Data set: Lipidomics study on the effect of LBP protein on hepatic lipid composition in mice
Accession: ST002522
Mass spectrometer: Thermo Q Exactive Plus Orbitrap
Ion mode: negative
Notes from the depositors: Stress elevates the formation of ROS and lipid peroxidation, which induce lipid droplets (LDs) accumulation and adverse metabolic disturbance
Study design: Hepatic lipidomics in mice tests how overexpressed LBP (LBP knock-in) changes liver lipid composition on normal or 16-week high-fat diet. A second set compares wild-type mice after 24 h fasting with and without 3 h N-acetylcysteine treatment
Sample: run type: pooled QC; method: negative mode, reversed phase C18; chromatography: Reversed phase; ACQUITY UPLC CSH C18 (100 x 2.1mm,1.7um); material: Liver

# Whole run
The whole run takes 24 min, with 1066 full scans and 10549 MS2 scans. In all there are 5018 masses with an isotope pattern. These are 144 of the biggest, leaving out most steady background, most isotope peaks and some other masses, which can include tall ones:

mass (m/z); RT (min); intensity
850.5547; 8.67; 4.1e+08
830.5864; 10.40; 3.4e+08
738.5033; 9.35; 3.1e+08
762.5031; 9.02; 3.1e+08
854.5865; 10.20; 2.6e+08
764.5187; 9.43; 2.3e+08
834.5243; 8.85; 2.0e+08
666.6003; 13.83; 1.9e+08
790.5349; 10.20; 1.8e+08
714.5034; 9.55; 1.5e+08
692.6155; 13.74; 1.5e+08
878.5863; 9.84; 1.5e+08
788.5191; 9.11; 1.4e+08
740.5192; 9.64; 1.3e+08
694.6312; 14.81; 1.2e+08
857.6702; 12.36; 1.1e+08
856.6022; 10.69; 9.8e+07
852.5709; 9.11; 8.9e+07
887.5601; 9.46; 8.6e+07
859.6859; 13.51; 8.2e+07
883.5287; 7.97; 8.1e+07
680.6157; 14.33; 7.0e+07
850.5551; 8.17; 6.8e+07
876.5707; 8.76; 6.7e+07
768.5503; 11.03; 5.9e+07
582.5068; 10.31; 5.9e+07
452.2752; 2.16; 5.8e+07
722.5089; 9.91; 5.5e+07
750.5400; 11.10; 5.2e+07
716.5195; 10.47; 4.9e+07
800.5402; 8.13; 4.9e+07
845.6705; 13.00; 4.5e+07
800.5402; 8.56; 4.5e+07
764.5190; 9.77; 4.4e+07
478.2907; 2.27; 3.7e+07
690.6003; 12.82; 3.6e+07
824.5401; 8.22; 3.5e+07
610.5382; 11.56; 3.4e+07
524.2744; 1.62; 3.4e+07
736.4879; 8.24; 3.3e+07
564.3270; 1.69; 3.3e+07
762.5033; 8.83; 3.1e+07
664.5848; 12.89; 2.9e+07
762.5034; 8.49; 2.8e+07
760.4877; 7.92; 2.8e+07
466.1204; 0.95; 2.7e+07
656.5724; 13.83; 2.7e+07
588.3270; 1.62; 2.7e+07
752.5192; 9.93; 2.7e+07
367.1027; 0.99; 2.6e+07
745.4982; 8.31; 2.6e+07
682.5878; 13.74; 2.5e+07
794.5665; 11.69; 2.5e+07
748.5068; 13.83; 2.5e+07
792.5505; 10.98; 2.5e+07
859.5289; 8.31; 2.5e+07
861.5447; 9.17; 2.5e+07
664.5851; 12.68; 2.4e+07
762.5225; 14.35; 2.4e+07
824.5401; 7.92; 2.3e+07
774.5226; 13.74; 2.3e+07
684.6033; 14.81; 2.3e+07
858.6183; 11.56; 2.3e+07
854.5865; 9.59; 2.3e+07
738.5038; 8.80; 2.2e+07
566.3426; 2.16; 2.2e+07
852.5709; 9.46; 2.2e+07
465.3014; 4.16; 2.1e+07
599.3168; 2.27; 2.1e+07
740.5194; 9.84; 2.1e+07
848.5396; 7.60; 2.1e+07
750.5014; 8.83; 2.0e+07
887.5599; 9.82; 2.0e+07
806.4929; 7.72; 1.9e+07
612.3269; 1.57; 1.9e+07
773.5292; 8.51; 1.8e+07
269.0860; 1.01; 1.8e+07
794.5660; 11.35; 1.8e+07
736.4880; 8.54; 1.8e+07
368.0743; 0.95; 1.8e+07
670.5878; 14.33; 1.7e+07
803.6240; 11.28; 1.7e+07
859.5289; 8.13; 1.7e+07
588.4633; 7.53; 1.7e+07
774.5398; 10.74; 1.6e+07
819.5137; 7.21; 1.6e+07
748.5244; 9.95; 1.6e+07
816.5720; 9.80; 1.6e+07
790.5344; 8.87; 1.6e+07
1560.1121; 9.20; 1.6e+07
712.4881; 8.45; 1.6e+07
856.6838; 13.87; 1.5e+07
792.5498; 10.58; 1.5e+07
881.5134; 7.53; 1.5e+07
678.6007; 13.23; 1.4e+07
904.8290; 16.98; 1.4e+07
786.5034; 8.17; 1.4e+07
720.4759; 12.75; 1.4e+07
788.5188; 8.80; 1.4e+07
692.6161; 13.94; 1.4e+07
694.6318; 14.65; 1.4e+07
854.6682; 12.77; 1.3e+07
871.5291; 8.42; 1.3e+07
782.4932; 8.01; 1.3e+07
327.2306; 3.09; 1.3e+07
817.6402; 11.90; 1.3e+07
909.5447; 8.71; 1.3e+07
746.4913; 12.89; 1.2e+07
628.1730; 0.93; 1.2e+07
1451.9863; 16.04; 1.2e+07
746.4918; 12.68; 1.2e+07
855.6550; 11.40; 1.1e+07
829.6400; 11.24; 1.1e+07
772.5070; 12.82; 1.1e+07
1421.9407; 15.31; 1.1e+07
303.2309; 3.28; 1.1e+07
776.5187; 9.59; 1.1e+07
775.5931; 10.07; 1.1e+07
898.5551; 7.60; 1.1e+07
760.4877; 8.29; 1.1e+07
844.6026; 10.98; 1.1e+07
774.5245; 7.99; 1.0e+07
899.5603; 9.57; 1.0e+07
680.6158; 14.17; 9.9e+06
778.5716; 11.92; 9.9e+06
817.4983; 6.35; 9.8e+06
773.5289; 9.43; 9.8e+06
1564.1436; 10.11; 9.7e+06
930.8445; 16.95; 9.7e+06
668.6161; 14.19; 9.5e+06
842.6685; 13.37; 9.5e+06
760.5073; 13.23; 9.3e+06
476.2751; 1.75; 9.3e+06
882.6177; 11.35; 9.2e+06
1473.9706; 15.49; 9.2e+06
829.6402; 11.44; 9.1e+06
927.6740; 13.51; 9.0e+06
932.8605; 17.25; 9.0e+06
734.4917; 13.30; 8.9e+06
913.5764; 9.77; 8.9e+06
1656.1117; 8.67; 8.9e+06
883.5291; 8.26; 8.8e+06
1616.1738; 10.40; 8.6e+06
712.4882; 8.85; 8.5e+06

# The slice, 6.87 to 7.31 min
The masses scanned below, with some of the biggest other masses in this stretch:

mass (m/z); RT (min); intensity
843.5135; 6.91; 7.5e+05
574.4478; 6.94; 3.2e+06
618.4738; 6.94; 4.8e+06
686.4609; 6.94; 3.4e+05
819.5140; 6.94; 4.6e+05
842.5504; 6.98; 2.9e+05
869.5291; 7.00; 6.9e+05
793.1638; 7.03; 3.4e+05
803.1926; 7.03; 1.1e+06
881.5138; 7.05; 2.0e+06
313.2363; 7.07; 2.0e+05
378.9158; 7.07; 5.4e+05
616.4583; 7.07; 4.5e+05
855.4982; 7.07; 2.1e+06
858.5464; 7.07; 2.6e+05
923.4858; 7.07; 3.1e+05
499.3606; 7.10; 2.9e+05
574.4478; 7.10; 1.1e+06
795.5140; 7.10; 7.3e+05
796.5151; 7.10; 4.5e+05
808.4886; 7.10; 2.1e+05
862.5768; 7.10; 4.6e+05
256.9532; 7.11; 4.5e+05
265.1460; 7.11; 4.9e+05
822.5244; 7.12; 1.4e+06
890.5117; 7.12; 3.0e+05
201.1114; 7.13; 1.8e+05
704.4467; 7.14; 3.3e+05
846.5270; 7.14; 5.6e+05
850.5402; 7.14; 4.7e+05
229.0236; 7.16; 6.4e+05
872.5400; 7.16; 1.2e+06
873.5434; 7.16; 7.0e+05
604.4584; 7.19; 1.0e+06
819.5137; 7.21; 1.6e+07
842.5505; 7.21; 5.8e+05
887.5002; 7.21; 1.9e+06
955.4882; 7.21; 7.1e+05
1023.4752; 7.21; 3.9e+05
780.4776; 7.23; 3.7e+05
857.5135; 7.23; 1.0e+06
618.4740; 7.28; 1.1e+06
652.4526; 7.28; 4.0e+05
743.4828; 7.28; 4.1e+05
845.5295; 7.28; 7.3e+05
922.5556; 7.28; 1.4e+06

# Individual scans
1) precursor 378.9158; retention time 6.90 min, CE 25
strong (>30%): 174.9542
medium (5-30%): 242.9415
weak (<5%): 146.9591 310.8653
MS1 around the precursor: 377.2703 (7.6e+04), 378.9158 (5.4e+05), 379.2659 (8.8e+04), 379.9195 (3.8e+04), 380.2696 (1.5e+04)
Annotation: Likely inorganic or metal-containing ion. (p = 0.80)

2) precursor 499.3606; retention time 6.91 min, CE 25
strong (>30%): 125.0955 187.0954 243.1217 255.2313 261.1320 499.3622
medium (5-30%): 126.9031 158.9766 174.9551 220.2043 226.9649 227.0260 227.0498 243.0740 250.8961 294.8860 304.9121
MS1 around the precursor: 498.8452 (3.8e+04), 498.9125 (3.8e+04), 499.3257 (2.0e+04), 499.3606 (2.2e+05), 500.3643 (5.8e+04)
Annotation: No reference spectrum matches. Formula candidates: C22H52N4O6P- 0.42.

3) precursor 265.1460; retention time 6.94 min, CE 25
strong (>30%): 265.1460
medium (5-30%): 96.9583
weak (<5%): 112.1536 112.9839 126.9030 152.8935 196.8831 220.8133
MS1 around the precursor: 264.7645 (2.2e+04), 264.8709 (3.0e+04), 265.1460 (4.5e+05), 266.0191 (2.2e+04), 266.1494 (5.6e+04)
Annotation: Likely inorganic or metal-containing ion. (p = 0.80)

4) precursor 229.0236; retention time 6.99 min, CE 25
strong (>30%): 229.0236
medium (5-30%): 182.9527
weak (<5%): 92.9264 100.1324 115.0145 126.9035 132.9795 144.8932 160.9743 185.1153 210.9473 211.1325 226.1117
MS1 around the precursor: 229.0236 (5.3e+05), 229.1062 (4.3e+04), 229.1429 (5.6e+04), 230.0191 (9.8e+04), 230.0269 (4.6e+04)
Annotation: Likely inorganic or metal-containing ion. (p = 0.80)

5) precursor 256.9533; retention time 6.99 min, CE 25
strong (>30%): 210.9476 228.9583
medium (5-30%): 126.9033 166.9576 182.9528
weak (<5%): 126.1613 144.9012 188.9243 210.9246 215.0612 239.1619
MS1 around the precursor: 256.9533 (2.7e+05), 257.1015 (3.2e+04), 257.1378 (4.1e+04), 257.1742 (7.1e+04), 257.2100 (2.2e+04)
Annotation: Likely inorganic or metal-containing ion. (p = 0.80)

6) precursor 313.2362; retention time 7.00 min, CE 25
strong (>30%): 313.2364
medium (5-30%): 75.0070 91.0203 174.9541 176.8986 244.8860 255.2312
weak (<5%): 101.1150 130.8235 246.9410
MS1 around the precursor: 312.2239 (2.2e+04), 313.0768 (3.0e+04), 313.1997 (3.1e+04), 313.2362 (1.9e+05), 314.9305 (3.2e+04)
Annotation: Ion formula probably C18H33O4-.

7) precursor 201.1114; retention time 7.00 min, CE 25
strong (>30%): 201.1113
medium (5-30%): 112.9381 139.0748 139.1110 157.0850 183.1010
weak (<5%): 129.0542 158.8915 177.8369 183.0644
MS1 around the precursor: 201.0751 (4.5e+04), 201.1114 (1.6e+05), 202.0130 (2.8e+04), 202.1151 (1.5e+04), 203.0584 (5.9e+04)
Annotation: Ion formula probably C10H17O4-. (p = 0.69).
Assigned peaks:
- 201.1113 = C10H17O4- precursor
- 183.1010 = C10H15O3- loss of H2O
- 157.0850 = C8H13O3- loss of C2H4O
- 139.1110 = C9H15O- loss of CH2O3
- 139.0748 = C8H11O2- loss of C2H6O2
- 129.0542 = C6H9O3- loss of C4H8O

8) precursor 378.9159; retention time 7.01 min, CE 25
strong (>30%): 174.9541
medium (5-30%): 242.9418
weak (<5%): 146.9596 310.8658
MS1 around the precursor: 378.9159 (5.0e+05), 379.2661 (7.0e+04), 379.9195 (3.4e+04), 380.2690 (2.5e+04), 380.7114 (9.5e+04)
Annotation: Likely inorganic or metal-containing ion. (p = 0.80)

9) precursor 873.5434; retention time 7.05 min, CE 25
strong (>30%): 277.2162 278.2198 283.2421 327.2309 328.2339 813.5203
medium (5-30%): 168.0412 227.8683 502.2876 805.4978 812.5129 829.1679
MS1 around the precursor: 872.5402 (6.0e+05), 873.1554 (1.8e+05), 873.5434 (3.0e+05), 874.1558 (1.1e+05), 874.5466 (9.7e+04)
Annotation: Ion formula C49H79NO10P-; adduct and structure open. The selected precursor is its M+1 isotope peak.

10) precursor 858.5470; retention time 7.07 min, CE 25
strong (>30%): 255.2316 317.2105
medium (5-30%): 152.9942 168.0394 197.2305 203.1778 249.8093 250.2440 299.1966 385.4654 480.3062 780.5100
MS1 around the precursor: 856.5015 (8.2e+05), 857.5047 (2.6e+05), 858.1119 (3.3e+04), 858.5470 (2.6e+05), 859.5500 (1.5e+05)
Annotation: A weak lead: PC 36:4;O2, C44H80NO10P, [M+HCOO]-. (p = 0.60).
Assigned peaks:
- 480.3062 = C23H47NO7P-
- 317.2105 = C20H29O3-
- 299.1966 = C13H32O5P-
- 255.2316 = C16H31O2-
- 152.9942 = C3H6O5P-

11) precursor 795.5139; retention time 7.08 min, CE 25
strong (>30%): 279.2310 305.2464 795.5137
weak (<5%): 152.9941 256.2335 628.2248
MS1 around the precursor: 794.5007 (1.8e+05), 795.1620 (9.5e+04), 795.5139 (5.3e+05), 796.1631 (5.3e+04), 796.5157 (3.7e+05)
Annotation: PG 18:2_20:3, C44H77O10P, [M-H]-; phosphatidylglycerol (or its isomer BMP) by its class-specific fragments.
Assigned peaks:
- 795.5137 = C44H76O10P- precursor
- 305.2464 = C20H33O2-
- 279.2310 = C18H31O2-

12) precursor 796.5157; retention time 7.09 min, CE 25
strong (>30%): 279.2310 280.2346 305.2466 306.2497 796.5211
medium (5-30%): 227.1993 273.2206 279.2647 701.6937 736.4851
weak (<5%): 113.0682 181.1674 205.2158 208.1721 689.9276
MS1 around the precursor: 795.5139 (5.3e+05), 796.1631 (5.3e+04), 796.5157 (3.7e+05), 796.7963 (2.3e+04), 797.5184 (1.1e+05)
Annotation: Ion formula probably C44H76O10P-.

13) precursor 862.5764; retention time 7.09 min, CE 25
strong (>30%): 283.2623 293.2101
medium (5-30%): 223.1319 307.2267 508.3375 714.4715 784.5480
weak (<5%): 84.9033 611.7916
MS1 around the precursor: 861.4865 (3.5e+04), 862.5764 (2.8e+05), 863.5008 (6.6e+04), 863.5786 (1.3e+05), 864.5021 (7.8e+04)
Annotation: A weak lead: PC 36:2;O2, C44H84NO10P, [M+HCOO]-. (p = 0.51).
Assigned peaks:
- 508.3375 = C25H51NO7P-
- 293.2101 = C18H29O3-
- 283.2623 = C18H35O2-
- 223.1319 = C13H19O3-

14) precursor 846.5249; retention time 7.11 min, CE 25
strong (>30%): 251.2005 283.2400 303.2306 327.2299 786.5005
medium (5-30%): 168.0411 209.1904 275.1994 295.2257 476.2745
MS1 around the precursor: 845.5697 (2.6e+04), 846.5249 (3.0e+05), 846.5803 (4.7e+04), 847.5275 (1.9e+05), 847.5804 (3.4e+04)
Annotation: phosphatidylcholine; PC 16:2_22:6; C46H76NO8P; [M+HCOO]-.
Assigned peaks:
- 786.5005 = C45H73NO8P- loss of C2H4O2
- 476.2745 = C23H43NO7P-
- 327.2299 = C22H31O2-
- 303.2306 = C20H31O2-
- 295.2257 = C18H31O3-
- 275.1994 = C18H27O2-
- 251.2005 = C16H27O2-
- 209.1904 = C14H25O-
- 168.0411 = C4H11NO4P-

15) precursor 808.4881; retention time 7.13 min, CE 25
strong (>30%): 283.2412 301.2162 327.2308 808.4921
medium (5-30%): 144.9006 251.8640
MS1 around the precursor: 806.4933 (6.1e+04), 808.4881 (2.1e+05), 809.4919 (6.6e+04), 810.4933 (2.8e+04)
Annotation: A weak lead: PE 42:11, C47H72NO8P, [M-H]-. (p = 0.52).
Assigned peaks:
- 808.4921 = C47H71NO8P- precursor
- 327.2308 = C22H31O2-
- 283.2412 = C21H31-

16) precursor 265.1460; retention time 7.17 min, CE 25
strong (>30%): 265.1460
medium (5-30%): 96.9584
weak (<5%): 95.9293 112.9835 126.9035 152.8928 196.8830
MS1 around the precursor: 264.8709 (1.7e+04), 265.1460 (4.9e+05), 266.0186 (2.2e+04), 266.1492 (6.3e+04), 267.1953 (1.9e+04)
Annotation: Likely inorganic or metal-containing ion. (p = 0.80)

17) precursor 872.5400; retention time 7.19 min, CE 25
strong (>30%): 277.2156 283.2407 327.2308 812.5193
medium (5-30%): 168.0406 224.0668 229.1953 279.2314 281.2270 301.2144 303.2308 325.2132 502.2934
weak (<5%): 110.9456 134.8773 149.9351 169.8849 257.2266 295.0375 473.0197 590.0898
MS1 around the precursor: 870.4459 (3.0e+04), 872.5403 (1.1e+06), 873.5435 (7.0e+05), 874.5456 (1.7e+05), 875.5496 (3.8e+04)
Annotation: phosphatidylcholine; PC 18:3_22:6; C48H78NO8P; [M+HCOO]-.
Assigned peaks:
- 812.5193 = C47H75NO8P- loss of C2H4O2
- 502.2934 = C32H40NO4-
- 327.2308 = C22H31O2-
- 325.2132 = C15H34O5P-
- 303.2308 = C20H31O2-
- 301.2144 = C20H29O2-
- 283.2407 = C21H31-
- 279.2314 = C18H31O2-
- 277.2156 = C18H29O2-
- 229.1953 = C17H25-
- 224.0668 = C7H15NO5P-

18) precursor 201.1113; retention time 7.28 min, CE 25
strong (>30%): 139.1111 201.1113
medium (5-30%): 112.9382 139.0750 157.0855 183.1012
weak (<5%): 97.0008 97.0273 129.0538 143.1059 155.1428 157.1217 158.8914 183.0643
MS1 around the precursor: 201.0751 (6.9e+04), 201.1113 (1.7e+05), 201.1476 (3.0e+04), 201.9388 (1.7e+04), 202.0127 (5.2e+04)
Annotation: Ion formula probably C10H17O4-. (p = 0.69).
Assigned peaks:
- 201.1113 = C10H17O4- precursor
- 183.1012 = C10H15O3- loss of H2O
- 157.1217 = C9H17O2- loss of CO2
- 157.0855 = C8H13O3- loss of C2H4O
- 143.1059 = C8H15O2- loss of C2H2O2
- 139.1111 = C9H15O- loss of CH2O3
- 139.0750 = C8H11O2- loss of C2H6O2
- 129.0538 = C6H9O3- loss of C4H8O

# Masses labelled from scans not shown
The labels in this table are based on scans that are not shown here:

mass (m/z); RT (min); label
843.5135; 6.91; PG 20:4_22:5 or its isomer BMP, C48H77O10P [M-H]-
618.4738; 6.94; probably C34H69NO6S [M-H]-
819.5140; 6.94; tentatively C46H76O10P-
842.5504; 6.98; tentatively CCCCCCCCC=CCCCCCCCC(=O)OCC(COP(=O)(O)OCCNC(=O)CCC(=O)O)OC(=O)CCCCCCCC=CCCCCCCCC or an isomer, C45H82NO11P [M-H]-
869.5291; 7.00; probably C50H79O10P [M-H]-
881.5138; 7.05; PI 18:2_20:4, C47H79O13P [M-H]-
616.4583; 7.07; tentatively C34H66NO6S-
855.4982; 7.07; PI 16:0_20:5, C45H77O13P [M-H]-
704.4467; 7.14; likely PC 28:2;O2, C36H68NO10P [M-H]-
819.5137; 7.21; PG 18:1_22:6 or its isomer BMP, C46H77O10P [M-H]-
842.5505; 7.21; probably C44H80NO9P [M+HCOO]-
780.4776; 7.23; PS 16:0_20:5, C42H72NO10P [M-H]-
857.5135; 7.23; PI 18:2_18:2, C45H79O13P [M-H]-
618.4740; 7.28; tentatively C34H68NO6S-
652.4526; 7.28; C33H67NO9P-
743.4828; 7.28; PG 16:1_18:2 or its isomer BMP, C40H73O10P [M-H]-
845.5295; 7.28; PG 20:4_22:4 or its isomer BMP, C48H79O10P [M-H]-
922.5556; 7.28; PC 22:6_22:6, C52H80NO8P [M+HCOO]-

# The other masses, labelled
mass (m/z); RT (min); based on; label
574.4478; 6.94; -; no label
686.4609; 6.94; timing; probably [M-H+HCOONa]- of the molecule that gives 618.4738 (C34H69NO6S)
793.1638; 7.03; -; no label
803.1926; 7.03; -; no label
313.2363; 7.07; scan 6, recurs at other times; tentatively C18H33O4- (perhaps background, or a peak's tail)
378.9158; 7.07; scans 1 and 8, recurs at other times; probably an inorganic or metal-containing ion (perhaps background, or a peak's tail)
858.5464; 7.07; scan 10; tentatively PC 36:4;O2, C44H80NO10P [M+HCOO]-
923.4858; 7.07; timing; probably [M-H+HCOONa]- of the molecule that gives 855.4982 (PI 16:0_20:5)
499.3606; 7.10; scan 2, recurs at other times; no label (perhaps background, or a peak's tail)
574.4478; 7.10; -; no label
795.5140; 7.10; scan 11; PG 18:2_20:3 or its isomer BMP, C44H77O10P [M-H]-
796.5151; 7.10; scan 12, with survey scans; probably an isotope peak of 795.5140
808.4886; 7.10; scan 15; tentatively PE 42:11, C47H72NO8P [M-H]-
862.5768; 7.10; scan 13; tentatively PC 36:2;O2, C44H84NO10P [M+HCOO]-
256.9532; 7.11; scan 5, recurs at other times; probably an inorganic or metal-containing ion (perhaps background, or a peak's tail)
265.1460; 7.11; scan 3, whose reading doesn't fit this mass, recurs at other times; no label (perhaps background, or a peak's tail)
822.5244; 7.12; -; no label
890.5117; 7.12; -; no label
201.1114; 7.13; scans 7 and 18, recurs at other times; tentatively C10H17O4- (perhaps background, or a peak's tail)
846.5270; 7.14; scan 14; PC 16:2_22:6, C46H76NO8P [M+HCOO]-
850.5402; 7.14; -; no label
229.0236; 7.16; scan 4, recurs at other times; probably an inorganic or metal-containing ion (perhaps background, or a peak's tail)
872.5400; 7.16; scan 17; PC 18:3_22:6, C48H78NO8P [M+HCOO]-
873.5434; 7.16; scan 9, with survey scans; probably an isotope peak of 872.5400
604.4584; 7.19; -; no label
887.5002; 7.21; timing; probably [M-H+HCOONa]- of the molecule that gives 819.5137 (PG 18:1_22:6 or its isomer BMP)
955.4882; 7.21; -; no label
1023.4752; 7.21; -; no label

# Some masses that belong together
- At 6.94 min, 2 masses probably come from one molecule, C34H69NO6S: 618.4738 [M-H]- and 686.4609 [M-H+HCOONa]-.
- At 7.07 min, 2 masses probably come from one molecule, PI 16:0_20:5 (C45H77O13P): 855.4982 [M-H]- and 923.4858 [M-H+HCOONa]-.
- At 7.21 min, 2 masses probably come from one molecule, PG 18:1_22:6 or its isomer BMP (C46H77O10P): 819.5137 [M-H]- and 887.5002 [M-H+HCOONa]-.